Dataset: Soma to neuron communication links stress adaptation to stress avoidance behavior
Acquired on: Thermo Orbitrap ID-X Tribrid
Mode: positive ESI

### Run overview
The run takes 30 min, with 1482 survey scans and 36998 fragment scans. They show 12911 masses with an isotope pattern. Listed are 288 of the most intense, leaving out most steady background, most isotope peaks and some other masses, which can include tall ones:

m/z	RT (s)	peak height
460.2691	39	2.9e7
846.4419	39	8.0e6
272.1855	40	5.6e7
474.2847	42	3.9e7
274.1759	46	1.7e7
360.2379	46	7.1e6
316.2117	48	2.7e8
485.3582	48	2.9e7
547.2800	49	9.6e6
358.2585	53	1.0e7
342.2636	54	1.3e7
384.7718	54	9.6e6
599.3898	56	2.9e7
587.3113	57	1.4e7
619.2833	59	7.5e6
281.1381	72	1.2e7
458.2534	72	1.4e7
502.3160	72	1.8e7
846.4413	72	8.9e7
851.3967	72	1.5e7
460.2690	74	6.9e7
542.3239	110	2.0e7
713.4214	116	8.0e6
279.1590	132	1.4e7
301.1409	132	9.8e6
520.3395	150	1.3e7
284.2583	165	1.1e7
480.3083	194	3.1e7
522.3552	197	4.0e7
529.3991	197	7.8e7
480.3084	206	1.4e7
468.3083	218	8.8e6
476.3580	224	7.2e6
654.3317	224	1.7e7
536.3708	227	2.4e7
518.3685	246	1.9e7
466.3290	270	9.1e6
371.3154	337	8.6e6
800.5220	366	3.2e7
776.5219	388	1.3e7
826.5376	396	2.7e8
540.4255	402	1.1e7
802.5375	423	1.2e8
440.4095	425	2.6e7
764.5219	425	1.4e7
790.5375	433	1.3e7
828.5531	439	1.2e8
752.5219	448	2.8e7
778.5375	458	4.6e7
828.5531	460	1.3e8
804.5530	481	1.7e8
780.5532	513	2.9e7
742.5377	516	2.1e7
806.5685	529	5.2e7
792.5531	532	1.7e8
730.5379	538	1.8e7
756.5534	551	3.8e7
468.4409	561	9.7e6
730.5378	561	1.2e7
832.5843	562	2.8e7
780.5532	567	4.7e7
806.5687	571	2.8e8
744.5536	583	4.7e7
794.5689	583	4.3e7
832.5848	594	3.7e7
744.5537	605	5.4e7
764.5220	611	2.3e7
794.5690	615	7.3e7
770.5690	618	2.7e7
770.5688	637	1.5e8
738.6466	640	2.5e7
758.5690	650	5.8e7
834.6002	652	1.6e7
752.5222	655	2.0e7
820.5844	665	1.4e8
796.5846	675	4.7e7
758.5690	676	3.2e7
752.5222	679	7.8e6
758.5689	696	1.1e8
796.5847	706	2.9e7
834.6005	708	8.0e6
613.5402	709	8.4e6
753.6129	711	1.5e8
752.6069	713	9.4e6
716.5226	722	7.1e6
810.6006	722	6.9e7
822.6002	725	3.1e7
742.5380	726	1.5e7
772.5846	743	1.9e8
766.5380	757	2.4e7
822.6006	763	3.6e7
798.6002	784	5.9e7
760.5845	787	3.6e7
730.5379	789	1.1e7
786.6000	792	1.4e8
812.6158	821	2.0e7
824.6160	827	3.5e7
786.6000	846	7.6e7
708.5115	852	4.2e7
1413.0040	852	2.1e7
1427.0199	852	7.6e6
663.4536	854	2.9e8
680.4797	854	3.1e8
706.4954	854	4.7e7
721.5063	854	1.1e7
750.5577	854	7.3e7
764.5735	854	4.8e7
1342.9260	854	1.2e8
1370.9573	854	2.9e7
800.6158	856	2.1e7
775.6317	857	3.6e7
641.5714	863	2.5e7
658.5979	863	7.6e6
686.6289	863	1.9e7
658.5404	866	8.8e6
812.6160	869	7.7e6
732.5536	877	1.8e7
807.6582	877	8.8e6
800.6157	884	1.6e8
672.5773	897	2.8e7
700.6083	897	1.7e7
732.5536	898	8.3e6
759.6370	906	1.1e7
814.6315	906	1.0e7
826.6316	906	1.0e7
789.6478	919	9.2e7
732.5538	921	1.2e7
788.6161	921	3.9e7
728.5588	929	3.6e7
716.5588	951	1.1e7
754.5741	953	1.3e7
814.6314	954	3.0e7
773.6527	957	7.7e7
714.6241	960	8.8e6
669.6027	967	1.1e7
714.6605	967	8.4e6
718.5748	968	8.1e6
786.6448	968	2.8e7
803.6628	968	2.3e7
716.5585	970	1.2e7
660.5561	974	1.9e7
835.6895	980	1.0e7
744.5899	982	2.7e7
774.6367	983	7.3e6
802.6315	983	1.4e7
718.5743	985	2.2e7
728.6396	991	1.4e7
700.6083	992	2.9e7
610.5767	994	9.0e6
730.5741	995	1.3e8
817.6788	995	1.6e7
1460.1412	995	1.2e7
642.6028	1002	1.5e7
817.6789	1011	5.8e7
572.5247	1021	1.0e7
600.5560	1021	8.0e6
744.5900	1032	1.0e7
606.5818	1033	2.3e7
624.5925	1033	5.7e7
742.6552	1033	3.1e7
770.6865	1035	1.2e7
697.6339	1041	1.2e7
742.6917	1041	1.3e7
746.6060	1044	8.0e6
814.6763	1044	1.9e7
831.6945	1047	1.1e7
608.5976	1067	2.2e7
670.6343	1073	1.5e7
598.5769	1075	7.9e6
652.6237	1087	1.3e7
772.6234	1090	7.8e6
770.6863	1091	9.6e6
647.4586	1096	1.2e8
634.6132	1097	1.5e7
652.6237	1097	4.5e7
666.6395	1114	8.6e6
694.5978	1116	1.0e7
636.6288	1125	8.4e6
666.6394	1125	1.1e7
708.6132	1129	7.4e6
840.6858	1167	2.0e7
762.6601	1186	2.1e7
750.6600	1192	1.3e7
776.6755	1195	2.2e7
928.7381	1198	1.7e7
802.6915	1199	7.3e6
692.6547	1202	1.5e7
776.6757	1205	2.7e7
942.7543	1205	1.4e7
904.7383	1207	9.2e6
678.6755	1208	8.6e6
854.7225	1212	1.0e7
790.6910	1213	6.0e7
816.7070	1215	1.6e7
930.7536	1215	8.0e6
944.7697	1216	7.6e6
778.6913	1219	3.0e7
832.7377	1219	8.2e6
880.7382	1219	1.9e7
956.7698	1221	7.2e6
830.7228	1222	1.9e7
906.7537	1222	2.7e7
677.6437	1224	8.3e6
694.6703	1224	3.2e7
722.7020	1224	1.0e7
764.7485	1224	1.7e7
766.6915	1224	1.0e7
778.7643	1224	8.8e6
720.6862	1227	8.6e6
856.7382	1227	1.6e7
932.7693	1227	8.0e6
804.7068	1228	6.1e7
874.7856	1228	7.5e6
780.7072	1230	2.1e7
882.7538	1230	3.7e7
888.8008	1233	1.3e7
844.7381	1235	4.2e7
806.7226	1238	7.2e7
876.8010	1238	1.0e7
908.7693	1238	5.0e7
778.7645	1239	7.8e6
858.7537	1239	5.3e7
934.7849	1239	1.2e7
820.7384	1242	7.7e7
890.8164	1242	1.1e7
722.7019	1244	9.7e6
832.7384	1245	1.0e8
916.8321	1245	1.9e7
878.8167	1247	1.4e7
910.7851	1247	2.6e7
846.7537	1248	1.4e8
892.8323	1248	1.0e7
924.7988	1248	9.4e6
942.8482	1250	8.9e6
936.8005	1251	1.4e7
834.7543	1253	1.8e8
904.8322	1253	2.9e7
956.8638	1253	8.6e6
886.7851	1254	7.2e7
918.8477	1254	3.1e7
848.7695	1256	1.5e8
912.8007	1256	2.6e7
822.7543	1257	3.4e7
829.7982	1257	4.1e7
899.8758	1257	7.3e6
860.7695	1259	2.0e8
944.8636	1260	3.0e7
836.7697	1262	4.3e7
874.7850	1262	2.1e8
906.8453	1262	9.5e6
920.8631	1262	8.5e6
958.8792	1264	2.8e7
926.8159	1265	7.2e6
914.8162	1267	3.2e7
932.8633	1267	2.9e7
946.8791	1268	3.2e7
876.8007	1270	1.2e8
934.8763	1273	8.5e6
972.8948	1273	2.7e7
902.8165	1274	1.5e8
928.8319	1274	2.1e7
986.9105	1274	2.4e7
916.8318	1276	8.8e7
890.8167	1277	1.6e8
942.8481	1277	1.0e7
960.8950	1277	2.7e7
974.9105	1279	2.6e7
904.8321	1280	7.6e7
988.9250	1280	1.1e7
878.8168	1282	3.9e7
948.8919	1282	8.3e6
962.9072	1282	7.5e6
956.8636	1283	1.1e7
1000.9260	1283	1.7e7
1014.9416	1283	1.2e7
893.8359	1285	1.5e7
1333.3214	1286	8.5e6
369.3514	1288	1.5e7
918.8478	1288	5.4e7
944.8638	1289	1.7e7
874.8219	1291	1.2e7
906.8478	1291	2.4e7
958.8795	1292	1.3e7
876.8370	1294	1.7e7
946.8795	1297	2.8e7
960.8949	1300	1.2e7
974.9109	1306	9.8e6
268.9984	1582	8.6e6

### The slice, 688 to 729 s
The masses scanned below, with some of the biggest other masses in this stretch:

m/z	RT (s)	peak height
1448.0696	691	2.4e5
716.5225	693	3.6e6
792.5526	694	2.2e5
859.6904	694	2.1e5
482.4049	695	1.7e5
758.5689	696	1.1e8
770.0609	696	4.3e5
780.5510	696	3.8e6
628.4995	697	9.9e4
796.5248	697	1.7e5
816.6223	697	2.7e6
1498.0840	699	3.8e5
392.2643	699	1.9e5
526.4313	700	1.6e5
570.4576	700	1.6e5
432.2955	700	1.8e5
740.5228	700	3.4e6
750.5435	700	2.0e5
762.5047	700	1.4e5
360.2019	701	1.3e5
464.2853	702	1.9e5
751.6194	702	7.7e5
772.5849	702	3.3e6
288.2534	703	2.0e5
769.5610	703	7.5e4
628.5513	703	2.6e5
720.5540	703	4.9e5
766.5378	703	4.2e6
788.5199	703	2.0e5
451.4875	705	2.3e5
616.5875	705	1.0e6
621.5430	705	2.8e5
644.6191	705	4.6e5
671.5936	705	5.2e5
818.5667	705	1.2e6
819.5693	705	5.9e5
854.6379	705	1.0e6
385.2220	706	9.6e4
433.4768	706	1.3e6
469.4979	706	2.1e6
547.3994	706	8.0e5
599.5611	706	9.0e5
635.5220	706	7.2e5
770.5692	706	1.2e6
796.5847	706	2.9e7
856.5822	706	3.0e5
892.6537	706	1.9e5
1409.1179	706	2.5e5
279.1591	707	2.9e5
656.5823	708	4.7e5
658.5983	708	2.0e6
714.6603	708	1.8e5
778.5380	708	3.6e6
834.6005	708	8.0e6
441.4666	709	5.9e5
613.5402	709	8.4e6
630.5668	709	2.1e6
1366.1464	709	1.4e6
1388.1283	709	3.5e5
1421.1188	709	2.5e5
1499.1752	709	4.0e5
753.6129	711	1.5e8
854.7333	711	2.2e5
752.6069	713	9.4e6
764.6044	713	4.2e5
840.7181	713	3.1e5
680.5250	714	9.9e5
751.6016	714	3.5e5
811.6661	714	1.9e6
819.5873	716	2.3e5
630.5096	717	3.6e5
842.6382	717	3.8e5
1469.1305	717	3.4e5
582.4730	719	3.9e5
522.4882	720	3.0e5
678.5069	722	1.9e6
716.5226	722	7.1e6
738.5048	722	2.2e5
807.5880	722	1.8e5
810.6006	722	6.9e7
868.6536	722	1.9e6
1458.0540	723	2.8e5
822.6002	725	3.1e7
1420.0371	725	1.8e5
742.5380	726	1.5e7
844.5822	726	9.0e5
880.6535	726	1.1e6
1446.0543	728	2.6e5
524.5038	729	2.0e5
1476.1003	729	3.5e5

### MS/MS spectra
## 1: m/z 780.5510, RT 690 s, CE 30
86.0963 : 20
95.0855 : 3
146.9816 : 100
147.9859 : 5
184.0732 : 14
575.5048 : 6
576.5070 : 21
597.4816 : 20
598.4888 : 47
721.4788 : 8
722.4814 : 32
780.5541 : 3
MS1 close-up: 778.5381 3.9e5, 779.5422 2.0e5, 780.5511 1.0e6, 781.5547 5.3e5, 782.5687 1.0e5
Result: A weak lead: PC 34:2, C42H80NO8P, [M+Na]+. Confidence 0.59.
Fragment ions: 780.5541 precursor | 146.9816 C2H5NaO4P+ | 86.0963 C5H12N+

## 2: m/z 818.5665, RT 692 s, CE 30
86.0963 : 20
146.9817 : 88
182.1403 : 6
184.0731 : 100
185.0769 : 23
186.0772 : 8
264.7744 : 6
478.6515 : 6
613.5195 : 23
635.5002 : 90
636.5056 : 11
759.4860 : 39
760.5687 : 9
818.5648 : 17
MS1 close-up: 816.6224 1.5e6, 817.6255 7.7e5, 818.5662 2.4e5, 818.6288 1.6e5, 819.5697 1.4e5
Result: Tentative composition C45H82NNaO8P+. Confidence 0.61.
Fragment ions: 818.5648 precursor | 613.5195 C40H69O4+ | 146.9817 C2H5NaO4P+ | 86.0963 C5H12N+

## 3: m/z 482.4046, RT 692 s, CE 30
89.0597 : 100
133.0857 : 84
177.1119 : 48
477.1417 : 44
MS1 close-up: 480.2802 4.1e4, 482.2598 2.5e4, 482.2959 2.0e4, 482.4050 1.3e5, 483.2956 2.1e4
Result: C25H56NO7+; most likely C25H52O7 as [M+NH4]+. No structure assigned. This scan alone may not settle the call. Confidence 0.92.

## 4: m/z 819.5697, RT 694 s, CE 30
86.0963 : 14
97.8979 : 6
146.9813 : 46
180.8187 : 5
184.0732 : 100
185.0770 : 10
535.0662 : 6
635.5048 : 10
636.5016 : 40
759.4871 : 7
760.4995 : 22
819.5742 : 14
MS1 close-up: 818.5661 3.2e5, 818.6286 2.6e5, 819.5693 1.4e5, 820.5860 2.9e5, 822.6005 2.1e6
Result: Tentative composition C45H82NNaO8P+. Confidence 0.89. Likely class: Glycerophospholipids. The selected precursor is its M+1 isotope peak.

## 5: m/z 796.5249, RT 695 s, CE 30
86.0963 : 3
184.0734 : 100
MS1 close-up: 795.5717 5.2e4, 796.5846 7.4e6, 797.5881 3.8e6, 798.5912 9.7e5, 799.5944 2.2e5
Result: Likely the lipid PC 34:2 (C42H80NO8P, [M+K]+). This ion alone may not settle the call. Confidence 0.82. The spectrum may be mixed.

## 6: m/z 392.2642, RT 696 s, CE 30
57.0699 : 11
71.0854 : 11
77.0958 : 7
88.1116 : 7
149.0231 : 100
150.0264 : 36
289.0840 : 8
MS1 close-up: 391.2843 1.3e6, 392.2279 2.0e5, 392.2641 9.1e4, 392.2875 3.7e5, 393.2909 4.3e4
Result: Tentative composition C19H38NO7+. This spectrum alone may not be enough to confirm it. Confidence 0.67. The spectrum may be mixed.
Fragment ions: 149.0231 C8H5O3+ | 71.0854 C5H11+ | 57.0699 C4H9+

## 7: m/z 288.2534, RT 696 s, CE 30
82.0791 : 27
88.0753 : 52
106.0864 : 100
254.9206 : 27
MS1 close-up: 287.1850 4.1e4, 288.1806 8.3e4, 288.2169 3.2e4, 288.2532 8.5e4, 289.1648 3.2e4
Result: C16H34NO3+; most likely C16H33NO3 as [M+H]+. No structure assigned. Confidence 0.87. The spectrum may be mixed.
Possible structures for C16H33NO3 [M+H]+ (probability): 32% Lauryl diethanolamide, CCCCCCCCCCCC(=O)N(CCO)CCO | 68% other
Fragment ions: 106.0864 C4H12NO2+ (loss of C12H22O) | 88.0753 C4H10NO+

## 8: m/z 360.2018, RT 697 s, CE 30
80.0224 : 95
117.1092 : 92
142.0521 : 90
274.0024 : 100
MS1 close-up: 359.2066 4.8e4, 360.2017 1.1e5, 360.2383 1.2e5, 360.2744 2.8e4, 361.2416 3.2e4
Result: Tentative composition C17H30NO7+. This ion alone may not settle the call. Much of the strong signal is not assigned to this ion. The spectrum may be mixed.

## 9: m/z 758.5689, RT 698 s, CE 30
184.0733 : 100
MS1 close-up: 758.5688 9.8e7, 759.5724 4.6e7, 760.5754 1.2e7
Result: Appears at about the same time as scan 5, and together they fit one molecule, C42H80NO8P, as [M+K]+ there and [M+H]+ here. Lipid PC 34:2 (C42H80NO8P, [M+H]+); chains and positions are not fixed. Confidence 0.99.
Fragment ions: 184.0733 C5H15NO4P+

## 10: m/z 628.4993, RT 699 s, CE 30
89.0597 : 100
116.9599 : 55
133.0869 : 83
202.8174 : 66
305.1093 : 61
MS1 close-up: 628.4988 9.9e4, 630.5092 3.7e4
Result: C32H70NO10+; most likely C32H66O10 as [M+NH4]+. No structure assigned.

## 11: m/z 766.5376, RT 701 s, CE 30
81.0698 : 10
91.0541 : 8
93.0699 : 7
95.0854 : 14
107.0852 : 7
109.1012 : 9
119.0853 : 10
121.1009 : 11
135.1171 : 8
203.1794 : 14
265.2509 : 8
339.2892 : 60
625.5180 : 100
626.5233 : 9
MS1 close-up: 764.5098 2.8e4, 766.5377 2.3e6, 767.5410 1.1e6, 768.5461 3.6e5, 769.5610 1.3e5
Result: Lipid: PE 38:5 (C43H76NO8P, [M+H]+).
Fragment ions: 625.5180 C41H69O4+ (loss of C2H8NO4P) | 339.2892 C21H39O3+ | 203.1794 C15H23+ | 135.1171 C10H15+ | 121.1009 C9H13+ | 119.0853 C9H11+ | 109.1012 C8H13+ | 107.0852 C8H11+ | 95.0854 C7H11+ | 93.0699 C7H9+ | 91.0541 C7H7+ | 81.0698 C6H9+

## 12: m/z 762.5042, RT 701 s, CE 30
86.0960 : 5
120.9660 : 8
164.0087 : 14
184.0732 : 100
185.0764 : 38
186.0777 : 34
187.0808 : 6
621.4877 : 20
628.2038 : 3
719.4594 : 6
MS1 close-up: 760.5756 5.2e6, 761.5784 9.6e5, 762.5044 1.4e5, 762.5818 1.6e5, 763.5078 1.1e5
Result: Tentative composition C41H74NNaO8P+. Confidence 0.74. Likely class: Glycerophospholipids. The spectrum may be mixed.
Fragment ions: 719.4594 C39H69NaO8P+ (loss of C2H5N) | 621.4877 C37H68NO4P+• | 164.0087 C2H8NNaO4P+ | 86.0960 C5H12N+

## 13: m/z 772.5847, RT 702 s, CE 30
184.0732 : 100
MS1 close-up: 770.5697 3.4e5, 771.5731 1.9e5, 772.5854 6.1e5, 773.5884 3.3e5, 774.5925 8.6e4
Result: Ion formula C43H83NO8P+; adduct and structure open. Confidence 1.00.
Fragment ions: 184.0732 C5H15NO4P+

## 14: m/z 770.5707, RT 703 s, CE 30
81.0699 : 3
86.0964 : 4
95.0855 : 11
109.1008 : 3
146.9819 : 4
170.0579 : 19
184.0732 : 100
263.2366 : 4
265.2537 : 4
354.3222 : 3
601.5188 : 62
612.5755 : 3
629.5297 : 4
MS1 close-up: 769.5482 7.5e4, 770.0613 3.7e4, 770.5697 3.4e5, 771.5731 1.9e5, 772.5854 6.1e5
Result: Lipid PE 38:3 (C43H80NO8P, [M+H]+); chains and positions are not fixed. Confidence 0.97.
Fragment ions: 601.5188 C39H69O4+ (loss of C4H12NO4P) | 184.0732 C5H15NO4P+ | 170.0579 C4H13NO4P+ | 95.0855 C7H11+ | 86.0964 C5H12N+

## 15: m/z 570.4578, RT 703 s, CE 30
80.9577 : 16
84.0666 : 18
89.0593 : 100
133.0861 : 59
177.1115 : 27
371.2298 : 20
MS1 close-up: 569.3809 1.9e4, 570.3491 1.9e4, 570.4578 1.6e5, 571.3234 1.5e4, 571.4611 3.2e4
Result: C29H64NO9+; most likely C29H60O9 as [M+NH4]+. No structure assigned. Confidence 0.94.
Possible structures for C29H60O9 [M+NH4]+ (probability): 26% CCCCCCCCCCCC(C)OCCOCCOCCOCCOCCOCCOCCOCCO | 14% CCCCCCCCCCCCCOCCOCCOCCOCCOCCOCCOCCOCCO | 4% CCCCCCCCCCC(CC)OCCOCCOCCOCCOCCOCCOCCOCCO (in silico) | 3% CCCCCCC(CCCCCC)OCCOCCOCCOCCOCCOCCOCCOCCO (in silico) | 53% other
Fragment ions: 177.1115 C8H17O4+ | 133.0861 C6H13O3+ | 89.0593 C4H9O2+

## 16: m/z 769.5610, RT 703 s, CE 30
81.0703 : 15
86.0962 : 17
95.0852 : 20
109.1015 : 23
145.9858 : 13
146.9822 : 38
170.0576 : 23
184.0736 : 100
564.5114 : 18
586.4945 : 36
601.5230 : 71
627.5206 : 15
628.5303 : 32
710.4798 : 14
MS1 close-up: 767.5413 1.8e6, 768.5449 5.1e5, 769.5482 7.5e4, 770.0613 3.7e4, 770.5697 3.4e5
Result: Small ions: 95.0852 C7H11+, 86.0962 C5H12N+. Formula: undetermined. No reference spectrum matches.

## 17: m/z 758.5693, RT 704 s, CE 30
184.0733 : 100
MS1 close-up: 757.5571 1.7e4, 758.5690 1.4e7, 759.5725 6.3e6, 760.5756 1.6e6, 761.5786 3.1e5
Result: Elutes with scan 5, and together they fit one molecule, C42H80NO8P, as [M+K]+ there and [M+H]+ here. Lipid PC 34:2 (C42H80NO8P, [M+H]+); chains and positions are not fixed. Confidence 0.99.
Fragment ions: 184.0733 C5H15NO4P+

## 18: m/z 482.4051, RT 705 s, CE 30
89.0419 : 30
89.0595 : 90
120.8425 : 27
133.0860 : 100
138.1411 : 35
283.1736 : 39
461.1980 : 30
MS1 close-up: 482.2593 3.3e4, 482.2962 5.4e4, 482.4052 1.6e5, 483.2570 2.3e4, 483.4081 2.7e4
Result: C25H56NO7+; most likely C25H52O7 as [M+NH4]+. No structure assigned. Confidence 0.94.
Fragment ions: 283.1736 C12H27O7+ (loss of C13H29N)

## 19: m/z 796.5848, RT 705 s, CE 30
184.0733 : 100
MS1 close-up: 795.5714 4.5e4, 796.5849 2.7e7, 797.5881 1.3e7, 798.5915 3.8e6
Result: Tentative composition C45H83NO8P+.
Fragment ions: 184.0733 C5H15NO4P+

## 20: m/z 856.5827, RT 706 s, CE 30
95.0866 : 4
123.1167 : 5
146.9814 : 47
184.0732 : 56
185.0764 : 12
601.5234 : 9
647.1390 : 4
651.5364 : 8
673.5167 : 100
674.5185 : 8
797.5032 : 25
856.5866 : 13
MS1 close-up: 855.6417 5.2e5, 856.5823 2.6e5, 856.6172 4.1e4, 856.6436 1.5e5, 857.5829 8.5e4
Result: C48H84NNaO8P+; most likely C48H84NO8P as [M+Na]+. No structure assigned. Confidence 0.91. Likely class: Glycerophospholipids.
Fragment ions: 856.5866 precursor | 146.9814 C2H5NaO4P+ | 123.1167 C9H15+

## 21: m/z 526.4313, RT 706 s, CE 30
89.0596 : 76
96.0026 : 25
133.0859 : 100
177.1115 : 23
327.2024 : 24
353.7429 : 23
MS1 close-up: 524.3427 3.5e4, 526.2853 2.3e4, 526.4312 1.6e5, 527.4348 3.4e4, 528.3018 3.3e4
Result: C27H60NO8+; most likely C27H56O8 as [M+NH4]+. No structure assigned. Confidence 0.96.
Possible structures for C27H56O8 [M+NH4]+ (probability): 19% CCCCCCCCCCCCCOCCOCCOCCOCCOCCOCCOCCO | 10% CCCCCCCCCCCC(C)OCCOCCOCCOCCOCCOCCOCCO (in silico) | 71% other

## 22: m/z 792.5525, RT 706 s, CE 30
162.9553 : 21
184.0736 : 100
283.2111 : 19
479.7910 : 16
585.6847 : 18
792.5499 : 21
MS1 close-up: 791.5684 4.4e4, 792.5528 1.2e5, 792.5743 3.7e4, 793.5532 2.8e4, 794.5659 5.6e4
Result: Ion formula C43H80NNaO8P+; adduct and structure open. Confidence 0.94. Likely class: Glycerophospholipids. This ion alone may not settle the call.

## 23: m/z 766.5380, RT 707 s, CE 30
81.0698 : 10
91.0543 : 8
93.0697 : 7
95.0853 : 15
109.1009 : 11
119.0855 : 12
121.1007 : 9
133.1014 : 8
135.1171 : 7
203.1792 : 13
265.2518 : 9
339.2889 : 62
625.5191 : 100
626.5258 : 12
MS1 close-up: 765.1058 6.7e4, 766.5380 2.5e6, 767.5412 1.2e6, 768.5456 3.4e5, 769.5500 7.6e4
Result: PE 38:5, C43H76NO8P, [M+H]+; phosphatidylethanolamine by its class-specific fragments.
Fragment ions: 626.5258 C37H73NO4P+ (loss of C6H4O4) | 625.5191 C41H69O4+ (loss of C2H8NO4P) | 339.2889 C21H39O3+ | 265.2518 C18H33O+ | 203.1792 C15H23+ | 135.1171 C10H15+ | 133.1014 C10H13+ | 121.1007 C9H13+ | 119.0855 C9H11+ | 109.1009 C8H13+ | 95.0853 C7H11+ | 93.0697 C7H9+ | 91.0543 C7H7+ | 81.0698 C6H9+

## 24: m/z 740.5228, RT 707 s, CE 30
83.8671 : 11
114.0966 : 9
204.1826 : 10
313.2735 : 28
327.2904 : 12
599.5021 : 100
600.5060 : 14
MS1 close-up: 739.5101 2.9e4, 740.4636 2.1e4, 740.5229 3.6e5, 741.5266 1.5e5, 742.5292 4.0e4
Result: Lipid: PE 36:4 (C41H74NO8P, [M+H]+).
Fragment ions: 599.5021 C39H67O4+ (loss of C2H8NO4P) | 313.2735 C19H37O3+

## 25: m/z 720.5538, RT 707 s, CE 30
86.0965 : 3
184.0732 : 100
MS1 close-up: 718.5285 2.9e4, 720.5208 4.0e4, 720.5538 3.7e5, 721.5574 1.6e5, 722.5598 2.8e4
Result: Level 3: PC 31:0 | C39H78NO8P | [M+H]+.
Fragment ions: 184.0732 C5H15NO4P+

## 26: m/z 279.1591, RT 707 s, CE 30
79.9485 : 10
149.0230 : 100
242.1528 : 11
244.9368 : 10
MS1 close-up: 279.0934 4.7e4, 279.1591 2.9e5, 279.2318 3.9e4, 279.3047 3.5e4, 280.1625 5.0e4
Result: Ion formula C16H23O4+; adduct and structure open. Confidence 0.93. Likely class: Benzene and substituted derivatives.
Possible structures for C16H22O4 [M+H]+ (probability): 26% Dibutyl phthalate, CCCCOC(=O)c1ccccc1C(=O)OCCCC | 4% Diisobutyl phthalate, CC(C)COC(=O)c1ccccc1C(=O)OCC(C)C | 4% Octyl hydrogen phthalate, CCCCCCCCOC(=O)c1ccccc1C(=O)O | 66% other
Fragment ions: 149.0230 C8H5O3+ (loss of C8H18O)

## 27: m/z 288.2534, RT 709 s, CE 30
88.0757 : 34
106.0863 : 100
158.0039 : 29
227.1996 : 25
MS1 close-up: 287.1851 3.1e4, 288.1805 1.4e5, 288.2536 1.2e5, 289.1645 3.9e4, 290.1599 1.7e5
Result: [M+H]+ of C16H33NO3: Lauryl diethanolamide, CCCCCCCCCCCC(=O)N(CCO)CCO, or an isomer much like it. Confidence 0.98.
Possible structures for C16H33NO3 [M+H]+ (probability): 16% Lauryl diethanolamide, CCCCCCCCCCCC(=O)N(CCO)CCO | 84% other
Fragment ions: 227.1996 C14H27O2+ (loss of C2H7NO) | 106.0863 C4H12NO2+ (loss of C12H22O) | 88.0757 C4H10NO+

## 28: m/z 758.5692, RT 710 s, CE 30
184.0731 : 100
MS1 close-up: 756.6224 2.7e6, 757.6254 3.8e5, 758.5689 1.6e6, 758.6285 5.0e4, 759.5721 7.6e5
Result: This mass peaks at the same time as that of scan 5, and together they fit one molecule, C42H80NO8P, as [M+K]+ there and [M+H]+ here. [M+H]+ of PC 34:2, C42H80NO8P (rule-based lipid annotation). Sum composition; the individual chains are not resolved.
Fragment ions: 184.0731 C5H15NO4P+

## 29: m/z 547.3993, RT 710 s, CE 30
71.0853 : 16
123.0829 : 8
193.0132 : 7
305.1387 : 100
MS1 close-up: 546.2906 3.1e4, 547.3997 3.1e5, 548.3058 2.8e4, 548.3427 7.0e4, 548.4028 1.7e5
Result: C33H55O6+; most likely C33H54O6 as [M+H]+. No structure assigned. Confidence 1.00. Likely class: Benzene and substituted derivatives.
Possible structures for C33H54O6 [M+H]+ (probability): 19% trioctyl benzene-1,2,4-tricarboxylate, CCCCCCCCOC(=O)c1ccc(C(=O)OCCCCCCCC)c(C(=O)OCCCCCCCC)c1 | 15% Tris(2-ethylhexyl)trimellitate, CCCCC(CC)COC(=O)c1ccc(C(=O)OCC(CC)CCCC)c(C(=O)OCC(CC)CCCC)c1 | 6% tris(6-methylheptyl) benzene-1,2,4-tricarboxylate, CC(C)CCCCCOC(=O)c1ccc(C(=O)OCCCCCC(C)C)c(C(=O)OCCCCCC(C)C)c1 | 60% other
Fragment ions: 305.1387 C17H21O5+ | 193.0132 C9H5O5+ | 71.0853 C5H11+

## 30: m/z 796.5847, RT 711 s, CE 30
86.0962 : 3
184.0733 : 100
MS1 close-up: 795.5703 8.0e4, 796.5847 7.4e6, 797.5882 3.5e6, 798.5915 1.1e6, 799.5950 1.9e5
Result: Tentative composition C45H83NO8P+.
Fragment ions: 184.0733 C5H15NO4P+

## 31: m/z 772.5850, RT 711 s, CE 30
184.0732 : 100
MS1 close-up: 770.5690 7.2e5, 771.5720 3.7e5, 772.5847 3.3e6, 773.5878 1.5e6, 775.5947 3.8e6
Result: C43H83NO8P+; most likely C43H82NO8P as [M+H]+. No structure assigned. Confidence 0.99.
Fragment ions: 184.0732 C5H15NO4P+

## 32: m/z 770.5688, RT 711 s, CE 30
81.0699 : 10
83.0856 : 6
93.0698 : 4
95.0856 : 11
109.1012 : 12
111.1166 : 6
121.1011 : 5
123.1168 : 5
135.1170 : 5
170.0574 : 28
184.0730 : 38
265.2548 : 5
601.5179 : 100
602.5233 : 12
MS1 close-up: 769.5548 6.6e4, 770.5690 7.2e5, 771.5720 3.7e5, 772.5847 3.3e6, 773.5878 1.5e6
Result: Lipid PE 38:3 (C43H80NO8P, [M+H]+); chains and positions are not fixed. Confidence 0.98.
Fragment ions: 601.5179 C39H69O4+ (loss of C4H12NO4P) | 184.0730 C5H15NO4P+ | 170.0574 C4H13NO4P+ | 135.1170 C10H15+ | 123.1168 C9H15+ | 121.1011 C9H13+ | 111.1166 C8H15+ | 109.1012 C8H13+ | 95.0856 C7H11+ | 93.0698 C7H9+ | 83.0856 C6H11+ | 81.0699 C6H9+

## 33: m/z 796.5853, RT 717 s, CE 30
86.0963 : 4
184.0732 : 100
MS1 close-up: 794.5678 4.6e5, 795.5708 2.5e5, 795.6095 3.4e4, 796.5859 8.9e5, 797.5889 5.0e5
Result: C45H83NO8P+; most likely C45H82NO8P as [M+H]+. No structure assigned. Confidence 0.98.
Fragment ions: 184.0732 C5H15NO4P+ | 86.0963 C5H12N+

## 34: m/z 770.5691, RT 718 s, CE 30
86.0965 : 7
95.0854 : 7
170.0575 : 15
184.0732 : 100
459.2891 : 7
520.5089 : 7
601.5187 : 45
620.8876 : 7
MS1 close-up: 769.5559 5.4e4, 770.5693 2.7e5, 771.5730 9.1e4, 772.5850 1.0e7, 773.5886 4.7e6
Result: Ion formula C43H81NO8P+; adduct and structure open. Confidence 0.99.
Fragment ions: 601.5187 C39H69O4+ (loss of C4H12NO4P) | 520.5089 C34H66NO2+ | 184.0732 C5H15NO4P+ | 170.0575 C4H13NO4P+ | 95.0854 C7H11+ | 86.0965 C5H12N+

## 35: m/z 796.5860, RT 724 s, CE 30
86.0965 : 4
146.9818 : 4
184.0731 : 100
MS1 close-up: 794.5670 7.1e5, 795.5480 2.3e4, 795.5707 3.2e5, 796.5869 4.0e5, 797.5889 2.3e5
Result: C45H83NO8P+; most likely C45H82NO8P as [M+H]+. No structure assigned. Confidence 0.98.
Fragment ions: 184.0731 C5H15NO4P+ | 86.0965 C5H12N+

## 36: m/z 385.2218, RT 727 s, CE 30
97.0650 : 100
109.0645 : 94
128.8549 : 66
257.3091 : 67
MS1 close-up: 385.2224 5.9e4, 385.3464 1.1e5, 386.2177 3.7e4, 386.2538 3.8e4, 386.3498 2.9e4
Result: Tentative composition C20H33O7+. Confidence 0.72. The spectrum may be mixed.
Fragment ions: 109.0645 C7H9O+ | 97.0650 C6H9O+

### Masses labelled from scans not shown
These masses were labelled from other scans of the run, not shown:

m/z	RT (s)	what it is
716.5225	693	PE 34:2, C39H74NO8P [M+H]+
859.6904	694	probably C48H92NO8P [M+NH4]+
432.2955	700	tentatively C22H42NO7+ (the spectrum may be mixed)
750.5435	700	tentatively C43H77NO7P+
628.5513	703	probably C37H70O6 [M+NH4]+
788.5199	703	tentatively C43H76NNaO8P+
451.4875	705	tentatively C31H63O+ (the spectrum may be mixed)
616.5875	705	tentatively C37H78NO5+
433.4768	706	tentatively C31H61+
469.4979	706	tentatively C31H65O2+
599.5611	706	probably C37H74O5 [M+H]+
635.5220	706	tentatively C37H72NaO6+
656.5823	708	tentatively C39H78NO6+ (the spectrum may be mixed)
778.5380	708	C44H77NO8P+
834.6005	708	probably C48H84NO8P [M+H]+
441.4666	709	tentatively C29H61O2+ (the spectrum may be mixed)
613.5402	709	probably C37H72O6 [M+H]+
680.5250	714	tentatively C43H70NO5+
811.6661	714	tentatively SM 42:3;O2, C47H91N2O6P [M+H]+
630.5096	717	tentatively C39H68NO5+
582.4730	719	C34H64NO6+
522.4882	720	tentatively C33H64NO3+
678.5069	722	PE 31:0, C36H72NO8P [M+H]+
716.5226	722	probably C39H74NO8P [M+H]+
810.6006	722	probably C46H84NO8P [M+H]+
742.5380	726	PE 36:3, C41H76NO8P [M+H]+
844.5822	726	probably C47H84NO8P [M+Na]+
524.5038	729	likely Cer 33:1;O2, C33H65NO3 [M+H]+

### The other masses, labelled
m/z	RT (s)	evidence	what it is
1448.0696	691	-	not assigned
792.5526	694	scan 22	probably C43H80NNaO8P+
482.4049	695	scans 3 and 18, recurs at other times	probably C25H52O7 [M+NH4]+ (perhaps background, or a peak's tail)
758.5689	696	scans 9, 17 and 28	PC 34:2, C42H80NO8P [M+H]+
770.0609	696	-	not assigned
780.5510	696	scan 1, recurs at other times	tentatively PC 34:2, C42H80NO8P [M+Na]+ (perhaps background, or a peak's tail)
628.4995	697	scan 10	probably C32H66O10 [M+NH4]+
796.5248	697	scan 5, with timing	probably [M+K]+ of the molecule that gives 758.5689 (PC 34:2)
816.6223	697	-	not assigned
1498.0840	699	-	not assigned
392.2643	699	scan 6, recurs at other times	tentatively C19H38NO7+ (the spectrum may be mixed) (perhaps background, or a peak's tail)
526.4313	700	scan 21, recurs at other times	probably C27H56O8 [M+NH4]+ (perhaps background, or a peak's tail)
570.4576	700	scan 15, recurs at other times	probably C29H60O9 [M+NH4]+ (perhaps background, or a peak's tail)
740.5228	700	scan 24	PE 36:4, C41H74NO8P [M+H]+
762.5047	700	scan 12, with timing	probably [M+Na]+ of the molecule that gives 740.5228 (PE 36:4)
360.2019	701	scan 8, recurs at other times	tentatively C17H30NO7+ (the spectrum may be mixed) (perhaps background, or a peak's tail)
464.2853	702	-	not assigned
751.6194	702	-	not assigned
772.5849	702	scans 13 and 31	probably C43H82NO8P [M+H]+
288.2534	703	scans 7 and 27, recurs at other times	Lauryl diethanolamide or an isomer, C16H33NO3 [M+H]+, usually a lab contaminant (perhaps background, or a peak's tail)
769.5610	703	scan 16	not assigned
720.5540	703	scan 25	PC 31:0, C39H78NO8P [M+H]+
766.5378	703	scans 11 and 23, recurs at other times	PE 38:5, C43H76NO8P [M+H]+ (perhaps background, or a peak's tail)
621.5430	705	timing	probably [M+Na]+ of the molecule that gives 599.5611 (C37H74O5)
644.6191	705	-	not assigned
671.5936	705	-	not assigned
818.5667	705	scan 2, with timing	probably [M+Na]+ of the molecule that gives 796.5847 (C45H82NO8P)
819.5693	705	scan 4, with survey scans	probably an isotope peak of 818.5667
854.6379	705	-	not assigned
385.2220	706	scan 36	tentatively C20H33O7+ (the spectrum may be mixed)
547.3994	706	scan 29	probably C33H54O6 [M+H]+
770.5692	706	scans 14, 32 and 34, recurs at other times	PE 38:3, C43H80NO8P [M+H]+ (perhaps background, or a peak's tail)
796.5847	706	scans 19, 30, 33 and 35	probably C45H82NO8P [M+H]+
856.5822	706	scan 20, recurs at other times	probably C48H84NO8P [M+Na]+ (perhaps background, or a peak's tail)
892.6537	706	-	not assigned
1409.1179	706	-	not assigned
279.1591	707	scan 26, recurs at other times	C16H23O4+ (perhaps background, or a peak's tail)
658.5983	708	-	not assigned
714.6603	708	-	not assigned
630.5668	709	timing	probably [M+NH4]+ of the molecule that gives 613.5402 (C37H72O6)
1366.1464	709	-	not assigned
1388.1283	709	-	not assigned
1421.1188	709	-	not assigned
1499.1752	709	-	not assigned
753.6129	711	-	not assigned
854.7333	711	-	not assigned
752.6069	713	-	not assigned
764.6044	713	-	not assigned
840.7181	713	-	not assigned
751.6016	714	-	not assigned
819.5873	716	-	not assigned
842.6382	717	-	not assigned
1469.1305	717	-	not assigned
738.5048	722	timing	probably [M+Na]+ of the molecule that gives 716.5226 (C39H74NO8P)
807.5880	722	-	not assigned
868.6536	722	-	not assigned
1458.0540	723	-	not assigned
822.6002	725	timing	probably [M+H]+ of the molecule that gives 844.5822 (C47H84NO8P)
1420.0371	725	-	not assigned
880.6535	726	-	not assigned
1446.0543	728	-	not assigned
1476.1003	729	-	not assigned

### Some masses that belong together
- At 696 s, 2 masses probably come from one molecule, PC 34:2 (C42H80NO8P): 758.5689 [M+H]+ and 796.5248 [M+K]+.
- At 700 s, 2 masses probably come from one molecule, PE 36:4 (C41H74NO8P): 740.5228 [M+H]+ and 762.5047 [M+Na]+.
- At 706 s, 2 masses probably come from one molecule, C45H82NO8P: 796.5847 [M+H]+ and 818.5667 [M+Na]+.
- At 706 s, 2 masses probably come from one molecule, C37H74O5: 599.5611 [M+H]+ and 621.5430 [M+Na]+.
- At 709 s, 2 masses probably come from one molecule, C37H72O6: 613.5402 [M+H]+ and 630.5668 [M+NH4]+.
- At 722 s, 2 masses probably come from one molecule, C39H74NO8P: 716.5226 [M+H]+ and 738.5048 [M+Na]+.
- At 726 s, 2 masses probably come from one molecule, C47H84NO8P: 844.5822 [M+Na]+ and 822.6002 [M+H]+.